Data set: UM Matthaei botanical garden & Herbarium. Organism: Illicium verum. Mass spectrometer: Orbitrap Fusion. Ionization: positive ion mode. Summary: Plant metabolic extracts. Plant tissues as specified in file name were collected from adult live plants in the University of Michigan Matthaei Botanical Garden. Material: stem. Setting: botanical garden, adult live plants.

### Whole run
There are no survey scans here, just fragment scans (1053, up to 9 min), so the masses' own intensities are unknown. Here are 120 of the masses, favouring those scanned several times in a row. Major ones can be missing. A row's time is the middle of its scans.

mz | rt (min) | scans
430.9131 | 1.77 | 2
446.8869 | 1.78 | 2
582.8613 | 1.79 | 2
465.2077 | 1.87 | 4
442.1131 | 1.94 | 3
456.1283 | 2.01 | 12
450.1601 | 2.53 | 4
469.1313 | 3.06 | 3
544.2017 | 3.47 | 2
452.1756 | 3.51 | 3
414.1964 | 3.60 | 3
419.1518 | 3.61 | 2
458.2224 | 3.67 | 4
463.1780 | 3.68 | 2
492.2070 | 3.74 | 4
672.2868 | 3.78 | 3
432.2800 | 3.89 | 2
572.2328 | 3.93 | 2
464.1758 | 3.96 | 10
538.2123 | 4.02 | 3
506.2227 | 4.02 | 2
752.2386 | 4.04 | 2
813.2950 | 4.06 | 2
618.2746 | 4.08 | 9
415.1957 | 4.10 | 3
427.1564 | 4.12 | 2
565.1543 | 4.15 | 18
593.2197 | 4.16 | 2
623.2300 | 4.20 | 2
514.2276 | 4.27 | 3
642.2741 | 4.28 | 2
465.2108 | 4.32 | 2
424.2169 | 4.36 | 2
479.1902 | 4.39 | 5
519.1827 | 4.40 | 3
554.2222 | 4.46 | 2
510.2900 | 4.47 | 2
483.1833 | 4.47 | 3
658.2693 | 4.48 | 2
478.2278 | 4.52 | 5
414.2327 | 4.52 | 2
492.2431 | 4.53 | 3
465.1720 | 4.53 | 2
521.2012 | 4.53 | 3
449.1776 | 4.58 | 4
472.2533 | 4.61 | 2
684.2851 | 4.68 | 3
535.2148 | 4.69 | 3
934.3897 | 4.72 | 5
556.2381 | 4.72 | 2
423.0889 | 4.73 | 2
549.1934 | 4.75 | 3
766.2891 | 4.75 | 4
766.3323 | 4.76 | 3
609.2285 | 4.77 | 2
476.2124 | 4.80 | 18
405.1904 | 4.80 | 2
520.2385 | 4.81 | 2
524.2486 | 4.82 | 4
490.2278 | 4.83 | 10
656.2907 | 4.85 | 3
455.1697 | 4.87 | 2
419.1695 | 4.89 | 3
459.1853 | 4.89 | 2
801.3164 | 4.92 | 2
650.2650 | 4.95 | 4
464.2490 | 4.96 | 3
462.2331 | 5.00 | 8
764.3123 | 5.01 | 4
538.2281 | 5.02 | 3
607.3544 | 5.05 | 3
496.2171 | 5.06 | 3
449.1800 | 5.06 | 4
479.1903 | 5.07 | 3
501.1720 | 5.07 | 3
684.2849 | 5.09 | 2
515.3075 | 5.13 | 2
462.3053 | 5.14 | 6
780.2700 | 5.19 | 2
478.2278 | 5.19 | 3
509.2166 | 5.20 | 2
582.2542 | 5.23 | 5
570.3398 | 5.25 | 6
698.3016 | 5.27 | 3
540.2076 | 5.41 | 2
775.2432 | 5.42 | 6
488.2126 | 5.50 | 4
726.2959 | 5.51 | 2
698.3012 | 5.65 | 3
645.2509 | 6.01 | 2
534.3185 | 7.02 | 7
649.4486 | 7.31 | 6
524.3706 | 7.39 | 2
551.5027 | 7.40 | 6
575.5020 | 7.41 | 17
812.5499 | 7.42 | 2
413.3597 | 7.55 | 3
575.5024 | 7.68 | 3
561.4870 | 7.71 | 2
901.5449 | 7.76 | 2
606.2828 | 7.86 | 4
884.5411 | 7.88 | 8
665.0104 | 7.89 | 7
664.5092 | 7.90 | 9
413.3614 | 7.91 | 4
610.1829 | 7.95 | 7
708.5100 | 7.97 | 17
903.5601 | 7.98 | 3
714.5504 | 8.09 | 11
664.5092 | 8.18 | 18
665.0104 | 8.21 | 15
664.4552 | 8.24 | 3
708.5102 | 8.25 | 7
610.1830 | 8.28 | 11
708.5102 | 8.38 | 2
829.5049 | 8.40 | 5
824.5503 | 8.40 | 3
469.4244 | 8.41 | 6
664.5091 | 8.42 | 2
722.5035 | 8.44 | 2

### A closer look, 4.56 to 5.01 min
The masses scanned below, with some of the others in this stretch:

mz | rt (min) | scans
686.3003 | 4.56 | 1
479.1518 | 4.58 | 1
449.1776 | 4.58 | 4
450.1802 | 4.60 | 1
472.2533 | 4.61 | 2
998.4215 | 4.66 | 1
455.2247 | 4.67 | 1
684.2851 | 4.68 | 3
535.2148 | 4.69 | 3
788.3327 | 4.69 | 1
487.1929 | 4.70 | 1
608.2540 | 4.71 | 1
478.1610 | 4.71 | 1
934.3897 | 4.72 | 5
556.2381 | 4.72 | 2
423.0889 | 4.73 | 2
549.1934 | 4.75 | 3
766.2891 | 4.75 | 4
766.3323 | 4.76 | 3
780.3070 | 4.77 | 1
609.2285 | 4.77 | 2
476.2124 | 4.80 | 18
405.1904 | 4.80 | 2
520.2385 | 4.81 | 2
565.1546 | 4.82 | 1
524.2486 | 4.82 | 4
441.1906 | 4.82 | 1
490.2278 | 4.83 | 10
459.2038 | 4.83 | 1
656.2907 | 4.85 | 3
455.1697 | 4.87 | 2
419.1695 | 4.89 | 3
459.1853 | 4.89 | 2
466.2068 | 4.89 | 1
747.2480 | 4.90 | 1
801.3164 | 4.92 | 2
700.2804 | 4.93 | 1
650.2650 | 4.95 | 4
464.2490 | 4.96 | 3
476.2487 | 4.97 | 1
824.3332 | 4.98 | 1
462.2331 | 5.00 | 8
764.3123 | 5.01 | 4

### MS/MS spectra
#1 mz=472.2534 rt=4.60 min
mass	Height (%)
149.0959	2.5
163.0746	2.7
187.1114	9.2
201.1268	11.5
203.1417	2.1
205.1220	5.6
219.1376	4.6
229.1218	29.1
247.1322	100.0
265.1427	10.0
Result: Likely formula C23H34O9 ([M+NH4]+, ion C23H38NO9+). Class: Prenol lipids.
Peak formulas, by exact mass:
m/z 187.1114 C13H15O+
m/z 201.1268 C14H17O+
m/z 205.1220 C13H17O2+
m/z 219.1376 C14H19O2+
m/z 229.1218 C15H17O2+
m/z 247.1322 C15H19O3+
m/z 265.1427 C15H21O4+

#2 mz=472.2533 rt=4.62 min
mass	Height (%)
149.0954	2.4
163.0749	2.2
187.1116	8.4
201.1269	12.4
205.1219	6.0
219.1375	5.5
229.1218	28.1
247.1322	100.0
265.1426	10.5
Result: Likely formula C23H34O9 ([M+NH4]+, ion C23H38NO9+). Class: Prenol lipids.
Peak formulas, by exact mass:
m/z 187.1116 C13H15O+
m/z 201.1269 C14H17O+
m/z 205.1219 C13H17O2+
m/z 219.1375 C14H19O2+
m/z 229.1218 C15H17O2+
m/z 247.1322 C15H19O3+
m/z 265.1426 C15H21O4+

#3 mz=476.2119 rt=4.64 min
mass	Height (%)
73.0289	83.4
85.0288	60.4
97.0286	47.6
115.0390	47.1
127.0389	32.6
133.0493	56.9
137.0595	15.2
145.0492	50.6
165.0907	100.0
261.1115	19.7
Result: Likely formula C21H30O11 ([M+NH4]+, ion C21H34NO11+). Class: Organooxygen compounds.
Structure candidates for C21H30O11 [M+NH4]+, most likely first:
Gein, C=CCc1ccc(OC2OC(COC3OCC(O)C(O)C3O)C(O)C(O)C2O)c(OC)c1 0.44
other 0.56
Peak formulas, by exact mass:
m/z 73.0289 C3H5O2+
m/z 85.0288 C4H5O2+
m/z 97.0286 C5H5O2+
m/z 115.0390 C5H7O3+
m/z 127.0389 C6H7O3+
m/z 133.0493 C5H9O4+
m/z 137.0595 C8H9O2+
m/z 145.0492 C6H9O4+
m/z 165.0907 C10H13O2+
m/z 261.1115 C15H17O4+

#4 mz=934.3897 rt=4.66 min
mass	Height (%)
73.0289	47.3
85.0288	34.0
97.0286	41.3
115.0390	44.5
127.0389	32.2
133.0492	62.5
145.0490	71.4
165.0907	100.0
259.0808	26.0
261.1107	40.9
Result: Elutes with scan 3, and the two masses fit one molecule, C21H30O11, as [M+NH4]+ there and [2M+NH4]+ here. The ion is then C42H64NO22+.
Peak formulas, by exact mass:
m/z 73.0289 C3H5O2+
m/z 85.0288 C4H5O2+
m/z 97.0286 C5H5O2+
m/z 115.0390 C5H7O3+
m/z 127.0389 C6H7O3+
m/z 133.0492 C5H9O4+
m/z 145.0490 C6H9O4+
m/z 165.0907 C10H13O2+
m/z 259.0808 C11H15O7+

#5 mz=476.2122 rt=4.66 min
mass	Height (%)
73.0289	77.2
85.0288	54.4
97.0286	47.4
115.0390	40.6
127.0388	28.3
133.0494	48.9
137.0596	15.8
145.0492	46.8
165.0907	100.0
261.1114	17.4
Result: Likely formula C21H30O11 ([M+NH4]+, ion C21H34NO11+). Class: Organooxygen compounds.
Structure candidates for C21H30O11 [M+NH4]+, most likely first:
Gein, C=CCc1ccc(OC2OC(COC3OCC(O)C(O)C3O)C(O)C(O)C2O)c(OC)c1 0.44
other 0.56
Peak formulas, by exact mass:
m/z 73.0289 C3H5O2+
m/z 85.0288 C4H5O2+
m/z 97.0286 C5H5O2+
m/z 115.0390 C5H7O3+
m/z 127.0388 C6H7O3+
m/z 133.0494 C5H9O4+
m/z 137.0596 C8H9O2+
m/z 145.0492 C6H9O4+
m/z 165.0907 C10H13O2+
m/z 261.1114 C15H17O4+

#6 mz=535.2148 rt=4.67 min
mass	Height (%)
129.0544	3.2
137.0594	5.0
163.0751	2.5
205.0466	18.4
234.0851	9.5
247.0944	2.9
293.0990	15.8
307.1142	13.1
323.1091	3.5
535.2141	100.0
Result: [M+Na]+ of C25H36O11; best candidate, uncertain: COc1cc(C(O)C(CO)Oc2c(OC)cc(CCCO)cc2OC)cc(OC)c1OC(CO)CO.
Structure candidates for C25H36O11 [M+Na]+, most likely first:
COc1cc(C(O)C(CO)Oc2c(OC)cc(CCCO)cc2OC)cc(OC)c1OC(CO)CO 0.70
other 0.30
Peak formulas, by exact mass:
m/z 129.0544 C6H9O3+
m/z 137.0594 C8H9O2+
m/z 163.0751 C10H11O2+
m/z 205.0466 C9H10NaO4+
m/z 234.0851 C11H15NaO4+•
m/z 247.0944 C12H16NaO4+
m/z 293.0990 C13H18NaO6+
m/z 307.1142 C14H20NaO6+
m/z 323.1091 C14H20NaO7+
m/z 535.2141 C25H36NaO11+ precursor

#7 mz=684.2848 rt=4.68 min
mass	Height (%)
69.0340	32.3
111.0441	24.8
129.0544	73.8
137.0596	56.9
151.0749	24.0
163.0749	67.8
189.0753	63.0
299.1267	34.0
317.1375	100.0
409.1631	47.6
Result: Likely formula C32H42O15 ([M+NH4]+, ion C32H46NO15+).
Peak formulas, by exact mass:
m/z 69.0340 C4H5O+
m/z 111.0441 C6H7O2+
m/z 129.0544 C6H9O3+
m/z 137.0596 C8H9O2+
m/z 151.0749 C9H11O2+
m/z 163.0749 C10H11O2+
m/z 189.0753 C8H13O5+
m/z 299.1267 C18H19O4+
m/z 317.1375 C18H21O5+

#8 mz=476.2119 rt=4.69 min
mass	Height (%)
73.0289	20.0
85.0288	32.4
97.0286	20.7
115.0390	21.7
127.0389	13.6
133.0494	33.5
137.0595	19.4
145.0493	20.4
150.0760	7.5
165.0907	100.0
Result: Ion formula C21H34NO11+; adduct and structure open. Class: Organooxygen compounds.
Peak formulas, by exact mass:
m/z 73.0289 C3H5O2+
m/z 85.0288 C4H5O2+
m/z 97.0286 C5H5O2+
m/z 115.0390 C5H7O3+
m/z 127.0389 C6H7O3+
m/z 133.0494 C5H9O4+
m/z 137.0595 C8H9O2+
m/z 145.0493 C6H9O4+
m/z 150.0760 C5H12NO4+
m/z 165.0907 C10H13O2+

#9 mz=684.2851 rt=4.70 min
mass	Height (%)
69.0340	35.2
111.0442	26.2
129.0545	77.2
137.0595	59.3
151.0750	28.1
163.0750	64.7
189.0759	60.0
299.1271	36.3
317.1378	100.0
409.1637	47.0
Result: Likely formula C32H42O15 ([M+NH4]+, ion C32H46NO15+).
Peak formulas, by exact mass:
m/z 69.0340 C4H5O+
m/z 111.0442 C6H7O2+
m/z 129.0545 C6H9O3+
m/z 137.0595 C8H9O2+
m/z 151.0750 C9H11O2+
m/z 163.0750 C10H11O2+
m/z 189.0759 C8H13O5+
m/z 299.1271 C18H19O4+
m/z 317.1378 C18H21O5+

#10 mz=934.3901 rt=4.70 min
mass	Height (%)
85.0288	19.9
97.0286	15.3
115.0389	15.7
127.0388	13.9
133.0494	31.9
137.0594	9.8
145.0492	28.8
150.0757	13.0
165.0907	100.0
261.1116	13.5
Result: Elutes with scan 3, and the two masses fit one molecule, C21H30O11, as [M+NH4]+ there and [2M+NH4]+ here. That would make the ion C42H64NO22+.
Peak formulas, by exact mass:
m/z 85.0288 C4H5O2+
m/z 97.0286 C5H5O2+
m/z 115.0389 C5H7O3+
m/z 127.0388 C6H7O3+
m/z 133.0494 C5H9O4+
m/z 137.0594 C8H9O2+
m/z 145.0492 C6H9O4+
m/z 150.0757 C5H12NO4+
m/z 165.0907 C10H13O2+
m/z 261.1116 C15H17O4+

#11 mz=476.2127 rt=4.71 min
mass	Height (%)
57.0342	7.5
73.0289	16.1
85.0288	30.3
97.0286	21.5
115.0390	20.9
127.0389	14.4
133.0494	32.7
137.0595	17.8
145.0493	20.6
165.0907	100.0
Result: Ion formula C21H34NO11+; adduct and structure open. Class: Organooxygen compounds.
Peak formulas, by exact mass:
m/z 57.0342 C3H5O+
m/z 73.0289 C3H5O2+
m/z 85.0288 C4H5O2+
m/z 97.0286 C5H5O2+
m/z 115.0390 C5H7O3+
m/z 127.0389 C6H7O3+
m/z 133.0494 C5H9O4+
m/z 137.0595 C8H9O2+
m/z 145.0493 C6H9O4+
m/z 165.0907 C10H13O2+

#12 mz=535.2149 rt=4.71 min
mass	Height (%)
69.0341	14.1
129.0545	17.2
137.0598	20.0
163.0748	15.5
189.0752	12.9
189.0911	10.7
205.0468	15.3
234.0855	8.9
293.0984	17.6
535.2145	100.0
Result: [M+Na]+ of C25H36O11; best candidate, uncertain: COc1cc(C(O)C(CO)Oc2c(OC)cc(CCCO)cc2OC)cc(OC)c1OC(CO)CO. This scan alone may not settle the call.
Structure candidates for C25H36O11 [M+Na]+, most likely first:
COc1cc(C(O)C(CO)Oc2c(OC)cc(CCCO)cc2OC)cc(OC)c1OC(CO)CO 0.66
other 0.34
Peak formulas, by exact mass:
m/z 69.0341 C4H5O+
m/z 129.0545 C6H9O3+
m/z 137.0598 C8H9O2+
m/z 163.0748 C10H11O2+
m/z 189.0752 C8H13O5+
m/z 189.0911 C12H13O2+
m/z 205.0468 C9H10NaO4+
m/z 234.0855 C11H15NaO4+•
m/z 293.0984 C13H18NaO6+
m/z 535.2145 C25H36NaO11+ precursor

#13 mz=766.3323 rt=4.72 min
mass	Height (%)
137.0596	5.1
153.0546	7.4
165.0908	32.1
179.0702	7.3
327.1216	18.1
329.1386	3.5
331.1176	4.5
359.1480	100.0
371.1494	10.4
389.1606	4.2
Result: Low-mass fragments fit 165.0908 C10H13O2+, 153.0546 C8H9O3+, 137.0596 C8H9O2+. Formula: undetermined. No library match.

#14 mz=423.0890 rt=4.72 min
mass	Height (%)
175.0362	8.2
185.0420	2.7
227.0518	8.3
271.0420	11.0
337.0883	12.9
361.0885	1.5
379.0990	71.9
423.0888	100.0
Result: Likely formula C17H20O11 ([M+Na]+, ion C17H20NaO11+). Class: Organooxygen compounds.
Structure candidates for C17H20O11 [M+Na]+, most likely first:
COC(=O)c1ccccc1OC1OC(COC(=O)CC(=O)O)C(O)C(O)C1O (in silico) 0.21
other 0.79
Peak formulas, by exact mass:
m/z 175.0362 C8H8NaO3+
m/z 227.0518 C8H12NaO6+
m/z 271.0420 C9H12NaO8+
m/z 337.0883 C14H18NaO8+ loss of C3H2O3
m/z 379.0990 C16H20NaO9+ loss of CO2
m/z 423.0888 C17H20NaO11+ precursor

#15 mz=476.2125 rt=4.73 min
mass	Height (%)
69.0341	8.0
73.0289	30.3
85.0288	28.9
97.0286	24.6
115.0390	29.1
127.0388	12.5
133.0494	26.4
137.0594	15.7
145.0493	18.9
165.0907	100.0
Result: Likely formula C21H30O11 ([M+NH4]+, ion C21H34NO11+). Class: Organooxygen compounds.
Structure candidates for C21H30O11 [M+NH4]+, most likely first:
Gein, C=CCc1ccc(OC2OC(COC3OCC(O)C(O)C3O)C(O)C(O)C2O)c(OC)c1 0.44
other 0.56
Peak formulas, by exact mass:
m/z 69.0341 C4H5O+
m/z 73.0289 C3H5O2+
m/z 85.0288 C4H5O2+
m/z 97.0286 C5H5O2+
m/z 115.0390 C5H7O3+
m/z 127.0388 C6H7O3+
m/z 133.0494 C5H9O4+
m/z 137.0594 C8H9O2+
m/z 145.0493 C6H9O4+
m/z 165.0907 C10H13O2+

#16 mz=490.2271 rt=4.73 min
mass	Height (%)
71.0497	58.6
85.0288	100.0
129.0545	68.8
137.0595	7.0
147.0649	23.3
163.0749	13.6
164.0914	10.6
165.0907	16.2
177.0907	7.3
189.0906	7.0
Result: [M+NH4]+ of C22H32O11; a weak lead is Eugenol rutinoside, C=CCc1ccc(OC2OC(COC3OC(C)C(O)C(O)C3O)C(O)C(O)C2O)c(OC)c1 or something close to it.
Structure candidates for C22H32O11 [M+NH4]+, most likely first:
Eugenol rutinoside, C=CCc1ccc(OC2OC(COC3OC(C)C(O)C(O)C3O)C(O)C(O)C2O)c(OC)c1 0.35
other 0.65
Peak formulas, by exact mass:
m/z 71.0497 C4H7O+
m/z 85.0288 C4H5O2+
m/z 129.0545 C6H9O3+
m/z 137.0595 C8H9O2+
m/z 147.0649 C6H11O4+
m/z 163.0749 C10H11O2+
m/z 164.0914 C6H14NO4+
m/z 165.0907 C10H13O2+
m/z 177.0907 C11H13O2+
m/z 189.0906 C12H13O2+

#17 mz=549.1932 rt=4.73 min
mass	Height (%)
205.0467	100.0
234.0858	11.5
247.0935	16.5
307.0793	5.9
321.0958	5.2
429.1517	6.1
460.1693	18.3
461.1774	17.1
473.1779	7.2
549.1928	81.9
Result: Likely formula C25H34O12 ([M+Na]+, ion C25H34NaO12+).
Structure candidates for C25H34O12 [M+Na]+, most likely first:
COc1cc(C(O)C(CO)Oc2c(OC)cc(CCCO)cc2OC)cc(OC)c1OC(CO)C(=O)O (in silico) 0.17
other 0.83
Peak formulas, by exact mass:
m/z 205.0467 C9H10NaO4+
m/z 234.0858 C11H15NaO4+•
m/z 247.0935 C12H16NaO4+
m/z 307.0793 C13H16NaO7+
m/z 321.0958 C16H17O7+
m/z 429.1517 C21H26NaO8+
m/z 460.1693 C22H29NaO9+•
m/z 461.1774 C22H30NaO9+ loss of C3H4O3
m/z 473.1779 C23H30NaO9+ loss of C2H4O3
m/z 549.1928 C25H34NaO12+ precursor

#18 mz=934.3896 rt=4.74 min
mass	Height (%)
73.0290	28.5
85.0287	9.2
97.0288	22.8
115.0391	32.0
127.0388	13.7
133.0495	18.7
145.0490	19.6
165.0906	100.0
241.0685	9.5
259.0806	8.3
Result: Elutes with scan 3, and the two masses fit one molecule, C21H30O11, as [M+NH4]+ there and [2M+NH4]+ here. That would make the ion C42H64NO22+.
Peak formulas, by exact mass:
m/z 73.0290 C3H5O2+
m/z 85.0287 C4H5O2+
m/z 97.0288 C5H5O2+
m/z 115.0391 C5H7O3+
m/z 127.0388 C6H7O3+
m/z 133.0495 C5H9O4+
m/z 145.0490 C6H9O4+
m/z 165.0906 C10H13O2+
m/z 259.0806 C11H15O7+

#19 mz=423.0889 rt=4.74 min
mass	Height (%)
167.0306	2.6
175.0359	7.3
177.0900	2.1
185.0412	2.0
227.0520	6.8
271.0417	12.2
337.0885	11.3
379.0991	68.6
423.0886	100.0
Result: Likely formula C17H20O11 ([M+Na]+, ion C17H20NaO11+). Class: Organooxygen compounds.
Structure candidates for C17H20O11 [M+Na]+, most likely first:
COC(=O)c1ccccc1OC1OC(COC(=O)CC(=O)O)C(O)C(O)C1O (in silico) 0.21
other 0.79
Peak formulas, by exact mass:
m/z 175.0359 C8H8NaO3+
m/z 227.0520 C8H12NaO6+
m/z 271.0417 C9H12NaO8+
m/z 337.0885 C14H18NaO8+ loss of C3H2O3
m/z 379.0991 C16H20NaO9+ loss of CO2
m/z 423.0886 C17H20NaO11+ precursor

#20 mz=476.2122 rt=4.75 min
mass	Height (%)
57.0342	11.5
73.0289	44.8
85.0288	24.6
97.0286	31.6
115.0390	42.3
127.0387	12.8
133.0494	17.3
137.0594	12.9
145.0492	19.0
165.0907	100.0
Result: Likely formula C21H30O11 ([M+NH4]+, ion C21H34NO11+). Class: Organooxygen compounds.
Structure candidates for C21H30O11 [M+NH4]+, most likely first:
Gein, C=CCc1ccc(OC2OC(COC3OCC(O)C(O)C3O)C(O)C(O)C2O)c(OC)c1 0.44
other 0.56
Peak formulas, by exact mass:
m/z 57.0342 C3H5O+
m/z 73.0289 C3H5O2+
m/z 85.0288 C4H5O2+
m/z 97.0286 C5H5O2+
m/z 115.0390 C5H7O3+
m/z 127.0387 C6H7O3+
m/z 133.0494 C5H9O4+
m/z 137.0594 C8H9O2+
m/z 145.0492 C6H9O4+
m/z 165.0907 C10H13O2+

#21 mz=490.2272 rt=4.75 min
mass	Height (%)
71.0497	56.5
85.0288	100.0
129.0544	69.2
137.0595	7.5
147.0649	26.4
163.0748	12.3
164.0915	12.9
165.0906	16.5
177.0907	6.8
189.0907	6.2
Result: [M+NH4]+ of C22H32O11; a weak lead is Eugenol rutinoside, C=CCc1ccc(OC2OC(COC3OC(C)C(O)C(O)C3O)C(O)C(O)C2O)c(OC)c1 or something close to it.
Structure candidates for C22H32O11 [M+NH4]+, most likely first:
Eugenol rutinoside, C=CCc1ccc(OC2OC(COC3OC(C)C(O)C(O)C3O)C(O)C(O)C2O)c(OC)c1 0.35
other 0.65
Peak formulas, by exact mass:
m/z 71.0497 C4H7O+
m/z 85.0288 C4H5O2+
m/z 129.0544 C6H9O3+
m/z 137.0595 C8H9O2+
m/z 147.0649 C6H11O4+
m/z 163.0748 C10H11O2+
m/z 164.0915 C6H14NO4+
m/z 165.0906 C10H13O2+
m/z 177.0907 C11H13O2+
m/z 189.0907 C12H13O2+

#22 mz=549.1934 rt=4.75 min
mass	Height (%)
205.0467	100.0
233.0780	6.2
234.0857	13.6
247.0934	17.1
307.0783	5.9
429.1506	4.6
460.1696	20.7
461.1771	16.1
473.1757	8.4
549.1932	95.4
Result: Likely formula C25H34O12 ([M+Na]+, ion C25H34NaO12+).
Structure candidates for C25H34O12 [M+Na]+, most likely first:
COc1cc(C(O)C(CO)Oc2c(OC)cc(CCCO)cc2OC)cc(OC)c1OC(CO)C(=O)O (in silico) 0.17
other 0.83
Peak formulas, by exact mass:
m/z 205.0467 C9H10NaO4+
m/z 233.0780 C11H14NaO4+
m/z 234.0857 C11H15NaO4+•
m/z 247.0934 C12H16NaO4+
m/z 307.0783 C13H16NaO7+
m/z 429.1506 C21H26NaO8+
m/z 460.1696 C22H29NaO9+•
m/z 461.1771 C22H30NaO9+ loss of C3H4O3
m/z 549.1932 C25H34NaO12+ precursor

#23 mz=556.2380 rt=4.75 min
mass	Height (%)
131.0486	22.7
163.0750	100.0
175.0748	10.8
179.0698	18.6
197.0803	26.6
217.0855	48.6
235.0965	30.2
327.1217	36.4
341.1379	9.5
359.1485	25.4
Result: Likely formula C26H34O12 ([M+NH4]+, ion C26H38NO12+). Class: Lignan glycosides.
Peak formulas, by exact mass:
m/z 131.0486 C9H7O+
m/z 163.0750 C10H11O2+
m/z 175.0748 C11H11O2+
m/z 179.0698 C10H11O3+
m/z 197.0803 C10H13O4+
m/z 217.0855 C13H13O3+
m/z 235.0965 C13H15O4+
m/z 359.1485 C20H23O6+

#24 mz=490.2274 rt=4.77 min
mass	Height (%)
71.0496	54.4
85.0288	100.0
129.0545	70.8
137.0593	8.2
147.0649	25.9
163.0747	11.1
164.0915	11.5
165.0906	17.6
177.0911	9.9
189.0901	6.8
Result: [M+NH4]+ of C22H32O11; a weak lead is Eugenol rutinoside, C=CCc1ccc(OC2OC(COC3OC(C)C(O)C(O)C3O)C(O)C(O)C2O)c(OC)c1 or something close to it.
Structure candidates for C22H32O11 [M+NH4]+, most likely first:
Eugenol rutinoside, C=CCc1ccc(OC2OC(COC3OC(C)C(O)C(O)C3O)C(O)C(O)C2O)c(OC)c1 0.35
other 0.65
Peak formulas, by exact mass:
m/z 71.0496 C4H7O+
m/z 85.0288 C4H5O2+
m/z 129.0545 C6H9O3+
m/z 137.0593 C8H9O2+
m/z 147.0649 C6H11O4+
m/z 163.0747 C10H11O2+
m/z 164.0915 C6H14NO4+
m/z 165.0906 C10H13O2+
m/z 177.0911 C11H13O2+
m/z 189.0901 C12H13O2+

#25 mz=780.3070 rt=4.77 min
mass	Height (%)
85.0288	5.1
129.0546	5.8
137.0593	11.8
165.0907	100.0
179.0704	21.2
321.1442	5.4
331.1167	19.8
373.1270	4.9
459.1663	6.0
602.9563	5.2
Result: Likely formula C37H46O17 ([M+NH4]+, ion C37H50NO17+). Class: Lignan glycosides. This scan alone may not settle the call.
Peak formulas, by exact mass:
m/z 85.0288 C4H5O2+
m/z 129.0546 C6H9O3+
m/z 137.0593 C8H9O2+
m/z 165.0907 C10H13O2+
m/z 179.0704 C10H11O3+
m/z 331.1167 C18H19O6+
m/z 373.1270 C20H21O7+

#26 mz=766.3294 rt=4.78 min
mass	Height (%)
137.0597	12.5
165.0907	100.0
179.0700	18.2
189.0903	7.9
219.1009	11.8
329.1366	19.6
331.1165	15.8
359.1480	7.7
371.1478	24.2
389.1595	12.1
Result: Likely formula C37H48O16 ([M+NH4]+, ion C37H52NO16+). This scan alone may not settle the call.
Peak formulas, by exact mass:
m/z 137.0597 C8H9O2+
m/z 165.0907 C10H13O2+
m/z 179.0700 C10H11O3+
m/z 189.0903 C12H13O2+
m/z 219.1009 C13H15O3+
m/z 331.1165 C18H19O6+
m/z 359.1480 C20H23O6+
m/z 371.1478 C21H23O6+
m/z 389.1595 C21H25O7+

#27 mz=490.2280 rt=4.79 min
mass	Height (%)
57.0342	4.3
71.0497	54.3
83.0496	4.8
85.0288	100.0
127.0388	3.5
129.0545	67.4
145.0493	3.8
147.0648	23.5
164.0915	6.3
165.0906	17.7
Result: [M+NH4]+ of C22H32O11; a weak lead is Eugenol rutinoside, C=CCc1ccc(OC2OC(COC3OC(C)C(O)C(O)C3O)C(O)C(O)C2O)c(OC)c1 or something close to it.
Structure candidates for C22H32O11 [M+NH4]+, most likely first:
Eugenol rutinoside, C=CCc1ccc(OC2OC(COC3OC(C)C(O)C(O)C3O)C(O)C(O)C2O)c(OC)c1 0.35
other 0.65
Peak formulas, by exact mass:
m/z 57.0342 C3H5O+
m/z 71.0497 C4H7O+
m/z 83.0496 C5H7O+
m/z 85.0288 C4H5O2+
m/z 129.0545 C6H9O3+
m/z 147.0648 C6H11O4+
m/z 164.0915 C6H14NO4+
m/z 165.0906 C10H13O2+

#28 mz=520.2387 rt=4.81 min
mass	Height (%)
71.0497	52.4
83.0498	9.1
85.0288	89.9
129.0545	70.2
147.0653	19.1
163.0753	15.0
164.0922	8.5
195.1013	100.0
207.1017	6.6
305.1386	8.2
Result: [M+NH4]+ of C23H34O12; a weak lead is C=CCc1cc(OC)c(OC2OC(COC3OC(C)C(O)C(O)C3O)C(O)C(O)C2O)c(OC)c1 or something close to it. Class: Organooxygen compounds.
Structure candidates for C23H34O12 [M+NH4]+, most likely first:
C=CCc1cc(OC)c(OC2OC(COC3OC(C)C(O)C(O)C3O)C(O)C(O)C2O)c(OC)c1 0.38
other 0.62
Peak formulas, by exact mass:
m/z 71.0497 C4H7O+
m/z 83.0498 C5H7O+
m/z 85.0288 C4H5O2+
m/z 129.0545 C6H9O3+
m/z 147.0653 C6H11O4+
m/z 163.0753 C10H11O2+
m/z 164.0922 C6H14NO4+
m/z 195.1013 C11H15O3+
m/z 207.1017 C12H15O3+

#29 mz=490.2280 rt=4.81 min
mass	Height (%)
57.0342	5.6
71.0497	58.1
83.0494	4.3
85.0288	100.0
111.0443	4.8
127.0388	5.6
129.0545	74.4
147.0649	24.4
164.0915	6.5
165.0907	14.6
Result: [M+NH4]+ of C22H32O11; a weak lead is Eugenol rutinoside, C=CCc1ccc(OC2OC(COC3OC(C)C(O)C(O)C3O)C(O)C(O)C2O)c(OC)c1 or something close to it.
Structure candidates for C22H32O11 [M+NH4]+, most likely first:
Eugenol rutinoside, C=CCc1ccc(OC2OC(COC3OC(C)C(O)C(O)C3O)C(O)C(O)C2O)c(OC)c1 0.35
other 0.65
Peak formulas, by exact mass:
m/z 57.0342 C3H5O+
m/z 71.0497 C4H7O+
m/z 83.0494 C5H7O+
m/z 85.0288 C4H5O2+
m/z 111.0443 C6H7O2+
m/z 127.0388 C6H7O3+
m/z 129.0545 C6H9O3+
m/z 147.0649 C6H11O4+
m/z 164.0915 C6H14NO4+
m/z 165.0907 C10H13O2+

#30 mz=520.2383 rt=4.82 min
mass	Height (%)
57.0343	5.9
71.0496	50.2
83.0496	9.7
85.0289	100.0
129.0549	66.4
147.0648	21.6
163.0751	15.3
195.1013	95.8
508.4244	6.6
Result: [M+NH4]+ of C23H34O12; a weak lead is C=CCc1cc(OC)c(OC2OC(COC3OC(C)C(O)C(O)C3O)C(O)C(O)C2O)c(OC)c1 or something close to it. Class: Organooxygen compounds.
Structure candidates for C23H34O12 [M+NH4]+, most likely first:
C=CCc1cc(OC)c(OC2OC(COC3OC(C)C(O)C(O)C3O)C(O)C(O)C2O)c(OC)c1 0.38
other 0.62
Peak formulas, by exact mass:
m/z 57.0343 C3H5O+
m/z 71.0496 C4H7O+
m/z 83.0496 C5H7O+
m/z 85.0289 C4H5O2+
m/z 129.0549 C6H9O3+
m/z 147.0648 C6H11O4+
m/z 163.0751 C10H11O2+
m/z 195.1013 C11H15O3+

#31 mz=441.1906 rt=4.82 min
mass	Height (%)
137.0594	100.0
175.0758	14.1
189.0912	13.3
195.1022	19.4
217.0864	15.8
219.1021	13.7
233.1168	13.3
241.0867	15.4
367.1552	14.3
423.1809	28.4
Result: Ion formula C25H29O7+; adduct and structure open.
Peak formulas, by exact mass:
m/z 137.0594 C8H9O2+
m/z 175.0758 C11H11O2+
m/z 189.0912 C12H13O2+
m/z 195.1022 C11H15O3+
m/z 217.0864 C13H13O3+
m/z 219.1021 C13H15O3+
m/z 233.1168 C14H17O3+
m/z 241.0867 C15H13O3+
m/z 423.1809 C25H27O6+ loss of H2O

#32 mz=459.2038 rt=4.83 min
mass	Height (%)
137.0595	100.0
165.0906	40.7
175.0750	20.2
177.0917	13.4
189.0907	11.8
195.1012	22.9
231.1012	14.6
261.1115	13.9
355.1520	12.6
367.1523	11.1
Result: Low-mass fragments fit 137.0595 C8H9O2+. Formula: undetermined. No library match.

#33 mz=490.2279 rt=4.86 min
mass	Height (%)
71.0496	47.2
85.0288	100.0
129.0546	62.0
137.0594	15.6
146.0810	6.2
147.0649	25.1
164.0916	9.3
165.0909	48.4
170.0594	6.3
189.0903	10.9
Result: [M+NH4]+ of C22H32O11; a weak lead is Eugenol rutinoside, C=CCc1ccc(OC2OC(COC3OC(C)C(O)C(O)C3O)C(O)C(O)C2O)c(OC)c1 or something close to it.
Structure candidates for C22H32O11 [M+NH4]+, most likely first:
Eugenol rutinoside, C=CCc1ccc(OC2OC(COC3OC(C)C(O)C(O)C3O)C(O)C(O)C2O)c(OC)c1 0.35
other 0.65
Peak formulas, by exact mass:
m/z 71.0496 C4H7O+
m/z 85.0288 C4H5O2+
m/z 129.0546 C6H9O3+
m/z 137.0594 C8H9O2+
m/z 147.0649 C6H11O4+
m/z 164.0916 C6H14NO4+
m/z 165.0909 C10H13O2+
m/z 170.0594 C11H8NO+
m/z 189.0903 C12H13O2+

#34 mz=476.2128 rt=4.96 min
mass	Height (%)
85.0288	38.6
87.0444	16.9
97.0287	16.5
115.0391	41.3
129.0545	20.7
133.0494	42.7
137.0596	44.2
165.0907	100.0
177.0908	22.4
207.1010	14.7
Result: [M+NH4]+ of C21H30O11; a weak lead is C=CCc1ccc(OC2OC(COC3OCC(O)(OC)C3O)C(O)C(O)C2O)c(OC)c1 or something close to it.
Peak formulas, by exact mass:
m/z 85.0288 C4H5O2+
m/z 87.0444 C4H7O2+
m/z 97.0287 C5H5O2+
m/z 115.0391 C5H7O3+
m/z 129.0545 C6H9O3+
m/z 133.0494 C5H9O4+
m/z 137.0596 C8H9O2+
m/z 165.0907 C10H13O2+
m/z 177.0908 C11H13O2+
m/z 207.1010 C12H15O3+

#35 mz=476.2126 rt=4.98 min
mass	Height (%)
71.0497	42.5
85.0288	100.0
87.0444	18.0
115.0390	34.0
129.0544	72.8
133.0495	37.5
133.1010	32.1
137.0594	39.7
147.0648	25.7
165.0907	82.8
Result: [M+NH4]+ of C21H30O11; a weak lead is C=CCc1ccc(OC2OC(COC3OCC(O)(OC)C3O)C(O)C(O)C2O)c(OC)c1 or something close to it.
Peak formulas, by exact mass:
m/z 71.0497 C4H7O+
m/z 85.0288 C4H5O2+
m/z 87.0444 C4H7O2+
m/z 115.0390 C5H7O3+
m/z 129.0544 C6H9O3+
m/z 133.0495 C5H9O4+
m/z 133.1010 C10H13+
m/z 137.0594 C8H9O2+
m/z 147.0648 C6H11O4+
m/z 165.0907 C10H13O2+

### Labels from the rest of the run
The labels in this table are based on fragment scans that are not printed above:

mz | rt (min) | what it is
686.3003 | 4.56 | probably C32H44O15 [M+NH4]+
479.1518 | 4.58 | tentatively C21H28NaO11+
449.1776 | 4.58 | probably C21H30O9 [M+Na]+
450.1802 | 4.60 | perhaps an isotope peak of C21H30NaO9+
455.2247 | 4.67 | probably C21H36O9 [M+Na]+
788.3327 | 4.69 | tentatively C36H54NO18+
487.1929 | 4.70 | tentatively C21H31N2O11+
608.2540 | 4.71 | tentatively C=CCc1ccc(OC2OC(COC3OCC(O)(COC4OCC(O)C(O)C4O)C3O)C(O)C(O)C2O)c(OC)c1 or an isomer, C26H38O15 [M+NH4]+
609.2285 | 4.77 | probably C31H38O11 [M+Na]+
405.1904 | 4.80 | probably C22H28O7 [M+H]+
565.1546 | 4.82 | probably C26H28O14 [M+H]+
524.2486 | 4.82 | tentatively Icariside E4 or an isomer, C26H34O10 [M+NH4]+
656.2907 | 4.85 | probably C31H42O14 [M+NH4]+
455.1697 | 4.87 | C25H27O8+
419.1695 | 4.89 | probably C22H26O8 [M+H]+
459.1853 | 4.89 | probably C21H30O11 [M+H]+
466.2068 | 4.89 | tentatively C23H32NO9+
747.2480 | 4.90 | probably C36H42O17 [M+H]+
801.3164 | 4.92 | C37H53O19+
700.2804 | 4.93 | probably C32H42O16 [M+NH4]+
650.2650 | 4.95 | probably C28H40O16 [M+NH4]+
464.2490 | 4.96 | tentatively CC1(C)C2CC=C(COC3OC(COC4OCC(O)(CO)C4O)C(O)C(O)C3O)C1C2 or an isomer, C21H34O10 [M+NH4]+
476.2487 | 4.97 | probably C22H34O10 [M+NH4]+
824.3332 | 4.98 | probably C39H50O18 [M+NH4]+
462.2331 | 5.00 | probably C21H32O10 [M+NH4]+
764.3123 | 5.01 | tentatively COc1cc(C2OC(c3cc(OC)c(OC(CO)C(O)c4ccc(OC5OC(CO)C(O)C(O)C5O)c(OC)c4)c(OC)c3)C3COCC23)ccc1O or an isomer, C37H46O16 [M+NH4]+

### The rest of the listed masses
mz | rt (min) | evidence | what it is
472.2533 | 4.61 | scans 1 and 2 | probably C23H34O9 [M+NH4]+
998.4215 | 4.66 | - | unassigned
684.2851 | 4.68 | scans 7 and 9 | probably C32H42O15 [M+NH4]+
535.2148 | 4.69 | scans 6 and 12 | tentatively COc1cc(C(O)C(CO)Oc2c(OC)cc(CCCO)cc2OC)cc(OC)c1OC(CO)CO, C25H36O11 [M+Na]+
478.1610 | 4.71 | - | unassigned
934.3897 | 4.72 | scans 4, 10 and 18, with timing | probably [2M+NH4]+ of the molecule that gives 476.2124 (C21H30O11)
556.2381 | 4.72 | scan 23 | probably C26H34O12 [M+NH4]+
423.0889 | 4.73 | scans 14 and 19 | probably C17H20O11 [M+Na]+
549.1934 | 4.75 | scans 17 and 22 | probably C25H34O12 [M+Na]+
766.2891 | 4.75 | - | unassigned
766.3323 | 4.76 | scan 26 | probably C37H48O16 [M+NH4]+
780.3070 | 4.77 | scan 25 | probably C37H46O17 [M+NH4]+
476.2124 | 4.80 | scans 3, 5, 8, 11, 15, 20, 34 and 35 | tentatively C=CCc1ccc(OC2OC(COC3OCC(O)(OC)C3O)C(O)C(O)C2O)c(OC)c1 or an isomer, C21H30O11 [M+NH4]+
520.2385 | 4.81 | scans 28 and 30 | tentatively C=CCc1cc(OC)c(OC2OC(COC3OC(C)C(O)C(O)C3O)C(O)C(O)C2O)c(OC)c1 or an isomer, C23H34O12 [M+NH4]+
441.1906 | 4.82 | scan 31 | C25H29O7+
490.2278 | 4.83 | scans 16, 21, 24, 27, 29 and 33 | tentatively Eugenol rutinoside or an isomer, C22H32O11 [M+NH4]+
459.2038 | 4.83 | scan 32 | unassigned

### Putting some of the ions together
- At 4.80 min, 2 masses probably come from one molecule, tentatively C=CCc1ccc(OC2OC(COC3OCC(O)(OC)C3O)C(O)C(O)C2O)c(OC)c1 or an isomer (C21H30O11): 476.2124 [M+NH4]+ and 934.3897 [2M+NH4]+.